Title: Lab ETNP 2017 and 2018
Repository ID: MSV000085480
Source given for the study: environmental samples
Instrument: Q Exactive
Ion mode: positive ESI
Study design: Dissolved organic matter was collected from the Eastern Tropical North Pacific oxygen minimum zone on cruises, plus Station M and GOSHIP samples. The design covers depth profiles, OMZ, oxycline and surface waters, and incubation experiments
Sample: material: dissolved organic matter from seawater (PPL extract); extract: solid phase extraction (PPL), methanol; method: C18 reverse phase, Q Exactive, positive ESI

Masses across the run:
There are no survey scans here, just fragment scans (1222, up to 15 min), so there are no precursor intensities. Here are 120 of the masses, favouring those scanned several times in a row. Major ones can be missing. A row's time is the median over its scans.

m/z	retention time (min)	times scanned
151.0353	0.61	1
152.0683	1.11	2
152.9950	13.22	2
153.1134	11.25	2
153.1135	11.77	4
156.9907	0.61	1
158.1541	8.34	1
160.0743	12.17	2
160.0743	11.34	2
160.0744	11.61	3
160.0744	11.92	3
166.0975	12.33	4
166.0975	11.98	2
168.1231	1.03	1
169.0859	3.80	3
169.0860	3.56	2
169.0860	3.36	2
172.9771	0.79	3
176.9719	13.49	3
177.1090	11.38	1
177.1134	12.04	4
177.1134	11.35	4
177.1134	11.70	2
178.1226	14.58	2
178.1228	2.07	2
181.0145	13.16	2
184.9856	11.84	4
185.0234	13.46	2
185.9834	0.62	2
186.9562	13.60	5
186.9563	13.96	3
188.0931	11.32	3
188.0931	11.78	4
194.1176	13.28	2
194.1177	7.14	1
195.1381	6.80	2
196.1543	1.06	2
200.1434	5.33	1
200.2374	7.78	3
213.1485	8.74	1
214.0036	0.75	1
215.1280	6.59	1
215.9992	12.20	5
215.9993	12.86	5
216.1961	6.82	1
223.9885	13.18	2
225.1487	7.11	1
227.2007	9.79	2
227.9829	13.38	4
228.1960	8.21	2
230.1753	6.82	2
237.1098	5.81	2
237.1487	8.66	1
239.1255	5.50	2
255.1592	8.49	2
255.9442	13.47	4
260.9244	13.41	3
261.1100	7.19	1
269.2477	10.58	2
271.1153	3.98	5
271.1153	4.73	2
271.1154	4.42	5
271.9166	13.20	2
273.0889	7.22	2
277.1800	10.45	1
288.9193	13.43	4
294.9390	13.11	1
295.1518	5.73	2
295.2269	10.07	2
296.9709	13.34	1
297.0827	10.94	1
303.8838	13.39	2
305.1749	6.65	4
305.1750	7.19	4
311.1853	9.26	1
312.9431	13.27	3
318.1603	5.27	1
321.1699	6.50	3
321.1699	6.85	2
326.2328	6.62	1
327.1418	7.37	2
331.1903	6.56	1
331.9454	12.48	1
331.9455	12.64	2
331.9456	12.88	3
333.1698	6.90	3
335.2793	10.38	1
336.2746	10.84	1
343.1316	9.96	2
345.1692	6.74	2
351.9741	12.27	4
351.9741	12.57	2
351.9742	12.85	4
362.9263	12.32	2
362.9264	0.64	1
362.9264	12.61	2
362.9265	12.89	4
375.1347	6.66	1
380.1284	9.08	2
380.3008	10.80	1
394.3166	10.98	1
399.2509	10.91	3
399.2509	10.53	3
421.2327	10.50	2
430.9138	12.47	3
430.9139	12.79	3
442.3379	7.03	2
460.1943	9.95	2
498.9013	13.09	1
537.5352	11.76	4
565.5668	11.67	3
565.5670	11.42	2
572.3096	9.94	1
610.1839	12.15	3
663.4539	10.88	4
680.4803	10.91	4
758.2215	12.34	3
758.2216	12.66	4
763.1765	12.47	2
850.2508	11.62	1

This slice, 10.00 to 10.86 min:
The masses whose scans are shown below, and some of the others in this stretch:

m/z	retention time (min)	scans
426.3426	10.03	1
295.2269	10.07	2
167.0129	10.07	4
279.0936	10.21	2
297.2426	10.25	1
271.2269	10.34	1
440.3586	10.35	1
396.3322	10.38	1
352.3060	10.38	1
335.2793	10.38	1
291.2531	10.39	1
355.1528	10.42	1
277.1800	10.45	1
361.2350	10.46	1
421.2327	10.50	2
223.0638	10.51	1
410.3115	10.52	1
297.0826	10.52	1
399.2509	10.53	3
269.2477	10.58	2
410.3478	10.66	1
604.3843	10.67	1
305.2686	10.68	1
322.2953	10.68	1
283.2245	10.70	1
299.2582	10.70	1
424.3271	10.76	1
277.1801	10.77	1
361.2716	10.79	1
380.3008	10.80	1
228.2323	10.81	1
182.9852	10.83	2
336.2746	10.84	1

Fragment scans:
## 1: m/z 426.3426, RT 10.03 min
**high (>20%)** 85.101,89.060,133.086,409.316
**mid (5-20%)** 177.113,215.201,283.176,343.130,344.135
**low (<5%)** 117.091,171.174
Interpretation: [M+NH4]+ of C21H44O7; best candidate, uncertain: CCCCCCCCCOCCOCCOCCOCCOCCOCCO. Likely class: Organooxygen compounds.
Ranked candidates for C21H44O7 [M+NH4]+:
65% CCCCCCCCCOCCOCCOCCOCCOCCOCCO
35% other
Peaks:
85.101 C6H13+
89.060 C4H9O2+
117.091 C6H13O2+
133.086 C6H13O3+
171.174 C11H23O+
177.113 C8H17O4+
215.201 C13H27O2+
283.176 C12H27O7+ (loss of C9H21N)
409.316 C21H45O7+ (loss of NH3)

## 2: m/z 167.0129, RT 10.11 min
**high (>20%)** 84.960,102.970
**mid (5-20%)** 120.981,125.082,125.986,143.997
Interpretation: Reads as inorganic or metal-containing ion.

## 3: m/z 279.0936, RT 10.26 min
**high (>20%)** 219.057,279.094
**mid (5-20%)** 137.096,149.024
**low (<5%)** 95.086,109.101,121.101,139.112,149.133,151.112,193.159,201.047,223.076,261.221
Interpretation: The ion is C18H16OP+. A better scan would help confirm this.

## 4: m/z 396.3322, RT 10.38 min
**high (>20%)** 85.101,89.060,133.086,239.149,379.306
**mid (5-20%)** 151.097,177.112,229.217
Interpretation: Tentatively 2-[2-[2-[2-(2-decoxyethoxy)ethoxy]ethoxy]ethoxy]ethanol, CCCCCCCCCCOCCOCCOCCOCCOCCO or a related isomer (C20H42O6, [M+NH4]+). Likely class: Organooxygen compounds.
Peaks:
85.101 C6H13+
89.060 C4H9O2+
133.086 C6H13O3+
151.097 C6H15O4+
177.112 C8H17O4+
239.149 C10H23O6+ (loss of C10H23N)
379.306 C20H43O6+ (loss of NH3)

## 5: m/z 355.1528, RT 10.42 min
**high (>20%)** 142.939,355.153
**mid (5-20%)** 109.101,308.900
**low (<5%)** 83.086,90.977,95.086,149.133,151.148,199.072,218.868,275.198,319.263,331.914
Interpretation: Ion formula probably C21H23O5+. Possibly formed in the source.

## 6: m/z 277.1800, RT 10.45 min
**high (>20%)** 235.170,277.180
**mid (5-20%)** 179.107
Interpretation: Ion C17H25O3+, likely [M+H]+ of C17H24O3; structure open.
Ranked candidates for C17H24O3 [M+H]+:
9% (3,6-ditert-butyl-2-formylphenyl) acetate, CC(=O)Oc1c(C(C)(C)C)ccc(C(C)(C)C)c1C=O
4% (2,6-ditert-butyl-4-formylphenyl) acetate, CC(=O)Oc1c(C(C)(C)C)cc(C=O)cc1C(C)(C)C
3% CC(=O)OC=C1C=C(C(C)(C)C)C(=O)C(C(C)(C)C)=C1
84% other
Peaks:
179.107 C11H15O2+ (loss of C6H10O)
235.170 C15H23O2+ (loss of C2H2O)
277.180 C17H25O3+ (precursor)

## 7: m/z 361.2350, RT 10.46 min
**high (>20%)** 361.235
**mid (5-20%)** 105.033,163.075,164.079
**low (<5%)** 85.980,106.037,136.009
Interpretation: Ion formula probably C20H34NaO4+.

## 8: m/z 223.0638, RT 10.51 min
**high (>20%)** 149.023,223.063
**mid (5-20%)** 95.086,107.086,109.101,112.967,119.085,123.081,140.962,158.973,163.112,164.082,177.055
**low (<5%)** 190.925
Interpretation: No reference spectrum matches. No formula scored well. Low-mass fragments fit 107.086 C8H11+, 95.086 C7H11+.

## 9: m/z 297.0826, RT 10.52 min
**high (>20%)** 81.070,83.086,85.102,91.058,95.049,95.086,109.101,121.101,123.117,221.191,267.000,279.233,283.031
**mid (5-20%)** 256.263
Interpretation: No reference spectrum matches. No formula scored well. Low-mass fragments fit 95.086 C7H11+, 95.049 C6H7O+, 85.102 C6H13+, 83.086 C6H11+, 81.070 C6H9+.

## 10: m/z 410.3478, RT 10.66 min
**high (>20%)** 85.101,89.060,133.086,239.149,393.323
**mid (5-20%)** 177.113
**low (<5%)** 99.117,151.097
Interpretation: Tentatively 2-[2-[2-[2-(2-undecoxyethoxy)ethoxy]ethoxy]ethoxy]ethanol, CCCCCCCCCCCOCCOCCOCCOCCOCCO or a related isomer (C21H44O6, [M+NH4]+). Likely class: Organooxygen compounds.
Peaks:
85.101 C6H13+
99.117 C7H15+
151.097 C6H15O4+
239.149 C10H23O6+ (loss of C11H25N)
393.323 C21H45O6+ (loss of NH3)

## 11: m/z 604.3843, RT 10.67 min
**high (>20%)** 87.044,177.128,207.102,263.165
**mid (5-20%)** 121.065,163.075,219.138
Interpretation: Likely Cc1cc(CCC(=O)OCCOCCOCCOC(=O)CCc2cc(C)c(O)c(C(C)(C)C)c2)cc(C(C)(C)C)c1O (C34H50O8, [M+NH4]+).
Ranked candidates for C34H50O8 [M+NH4]+:
85% Cc1cc(CCC(=O)OCCOCCOCCOC(=O)CCc2cc(C)c(O)c(C(C)(C)C)c2)cc(C(C)(C)C)c1O
15% other
Peaks:
87.044 C4H7O2+
121.065 C8H9O+
163.075 C10H11O2+
177.128 C12H17O+
207.102 C12H15O3+
219.138 C14H19O2+
263.165 C16H23O3+

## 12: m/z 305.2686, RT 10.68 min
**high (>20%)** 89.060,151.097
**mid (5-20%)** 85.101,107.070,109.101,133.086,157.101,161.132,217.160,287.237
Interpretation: Tentatively 2-[2-(2-undecoxyethoxy)ethoxy]ethanol, CCCCCCCCCCCOCCOCCOCCO or a related isomer (C17H36O4, [M+H]+). Likely class: Organooxygen compounds.
Peaks:
85.101 C6H13+
107.070 C4H11O3+ (loss of C13H26O)
109.101 C8H13+
151.097 C6H15O4+ (loss of C11H22)
161.132 C12H17+

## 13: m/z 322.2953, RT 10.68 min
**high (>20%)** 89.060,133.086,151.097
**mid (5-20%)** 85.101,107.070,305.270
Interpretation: Appears at about the same time as scan 12, and together they fit one molecule, C17H36O4, as [M+H]+ there and [M+NH4]+ here. Tentatively 2-[2-(2-undecoxyethoxy)ethoxy]ethanol, CCCCCCCCCCCOCCOCCOCCO or a related isomer (C17H36O4, [M+NH4]+). Likely class: Organooxygen compounds.
Peaks:
85.101 C6H13+
107.070 C4H11O3+
151.097 C6H15O4+ (loss of C11H25N)
305.270 C17H37O4+ (loss of NH3)

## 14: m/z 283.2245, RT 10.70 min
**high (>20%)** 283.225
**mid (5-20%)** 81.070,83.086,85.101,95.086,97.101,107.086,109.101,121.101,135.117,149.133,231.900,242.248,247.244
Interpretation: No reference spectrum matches. No formula scored well. Low-mass fragments fit 85.101 C6H13+, 83.086 C6H11+, 81.070 C6H9+.

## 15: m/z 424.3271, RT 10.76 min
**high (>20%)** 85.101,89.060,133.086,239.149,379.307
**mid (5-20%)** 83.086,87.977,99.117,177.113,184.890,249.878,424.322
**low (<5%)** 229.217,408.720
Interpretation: Ion formula probably C21H46NO7+.
Ranked candidates for C21H42O7 [M+NH4]+:
13% CCCCCCCCCCOCCOCCOCCOCCOCCOC=O (in silico)
87% other
Peaks:
83.086 C6H11+
85.101 C6H13+
89.060 C4H9O2+
99.117 C7H15+
133.086 C6H13O3+
177.113 C8H17O4+
229.217 C14H29O2+ (loss of C7H17NO5)
239.149 C10H23O6+ (loss of C11H23NO)
379.307 C20H43O6+ (loss of CH3NO)

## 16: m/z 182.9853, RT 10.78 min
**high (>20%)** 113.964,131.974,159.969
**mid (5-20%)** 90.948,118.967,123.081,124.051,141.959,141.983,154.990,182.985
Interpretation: Reads as inorganic or metal-containing ion. A better scan would help confirm this.

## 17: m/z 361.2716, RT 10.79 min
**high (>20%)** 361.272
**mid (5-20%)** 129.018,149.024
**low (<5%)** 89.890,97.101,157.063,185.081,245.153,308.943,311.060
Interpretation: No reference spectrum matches. No formula scored well. Low-mass fragments fit 129.018 C5H5O4+, 97.101 C7H13+.

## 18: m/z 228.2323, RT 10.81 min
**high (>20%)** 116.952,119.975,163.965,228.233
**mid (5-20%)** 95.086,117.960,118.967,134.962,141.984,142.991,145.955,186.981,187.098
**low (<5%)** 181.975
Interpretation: Reads as inorganic or metal-containing ion.

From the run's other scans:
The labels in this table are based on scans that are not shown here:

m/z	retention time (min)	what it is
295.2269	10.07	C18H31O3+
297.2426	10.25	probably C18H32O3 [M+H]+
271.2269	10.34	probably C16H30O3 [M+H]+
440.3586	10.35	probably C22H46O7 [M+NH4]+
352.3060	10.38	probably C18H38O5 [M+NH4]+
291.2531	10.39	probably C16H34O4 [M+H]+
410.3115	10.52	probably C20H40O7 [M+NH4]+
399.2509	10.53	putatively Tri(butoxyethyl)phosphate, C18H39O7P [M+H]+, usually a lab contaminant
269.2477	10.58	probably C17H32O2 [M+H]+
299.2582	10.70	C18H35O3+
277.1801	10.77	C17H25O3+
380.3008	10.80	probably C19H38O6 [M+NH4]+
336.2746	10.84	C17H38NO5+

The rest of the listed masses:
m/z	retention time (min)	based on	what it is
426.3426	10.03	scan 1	tentatively CCCCCCCCCOCCOCCOCCOCCOCCOCCO, C21H44O7 [M+NH4]+, usually a lab contaminant
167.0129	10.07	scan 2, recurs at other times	probably an inorganic or metal-containing ion (perhaps background, or a peak's tail)
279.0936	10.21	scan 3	probably C18H16OP+
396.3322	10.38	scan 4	tentatively 2-[2-[2-[2-(2-decoxyethoxy)ethoxy]ethoxy]ethoxy]ethanol or an isomer, C20H42O6 [M+NH4]+, usually a lab contaminant
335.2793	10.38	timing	probably [M+H]+ of the molecule that gives 352.3060 (C18H38O5)
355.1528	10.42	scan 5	tentatively C21H23O5+
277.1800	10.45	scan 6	probably C17H24O3 [M+H]+
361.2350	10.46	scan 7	tentatively C20H34NaO4+
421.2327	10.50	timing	probably [M+Na]+ of the molecule that gives 399.2509 (putatively Tri(butoxyethyl)phosphate), usually a lab contaminant
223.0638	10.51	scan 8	unlabelled
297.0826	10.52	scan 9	unlabelled
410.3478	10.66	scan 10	tentatively 2-[2-[2-[2-(2-undecoxyethoxy)ethoxy]ethoxy]ethoxy]ethanol or an isomer, C21H44O6 [M+NH4]+, usually a lab contaminant
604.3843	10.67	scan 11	likely Cc1cc(CCC(=O)OCCOCCOCCOC(=O)CCc2cc(C)c(O)c(C(C)(C)C)c2)cc(C(C)(C)C)c1O, C34H50O8 [M+NH4]+, usually a lab contaminant
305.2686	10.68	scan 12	tentatively 2-[2-(2-undecoxyethoxy)ethoxy]ethanol or an isomer, C17H36O4 [M+H]+, usually a lab contaminant
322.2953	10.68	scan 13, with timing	probably [M+NH4]+ of the molecule that gives 305.2686 (tentatively 2-[2-(2-undecoxyethoxy)ethoxy]ethanol or an isomer), usually a lab contaminant
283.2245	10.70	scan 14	unlabelled
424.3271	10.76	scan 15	tentatively C21H46NO7+
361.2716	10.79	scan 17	unlabelled
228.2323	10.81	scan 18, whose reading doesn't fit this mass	unlabelled
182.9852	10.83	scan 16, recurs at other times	probably an inorganic or metal-containing ion (perhaps background, or a peak's tail)

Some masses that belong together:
- At 10.38 min, 2 masses probably come from one molecule, C18H38O5: 352.3060 [M+NH4]+ and 335.2793 [M+H]+.
- At 10.53 min, 2 masses probably come from one molecule, putatively Tri(butoxyethyl)phosphate (C18H39O7P), usually a lab contaminant: 399.2509 [M+H]+ and 421.2327 [M+Na]+.
- At 10.68 min, 2 masses probably come from one molecule, tentatively 2-[2-(2-undecoxyethoxy)ethoxy]ethanol or an isomer (C17H36O4), usually a lab contaminant: 305.2686 [M+H]+ and 322.2953 [M+NH4]+.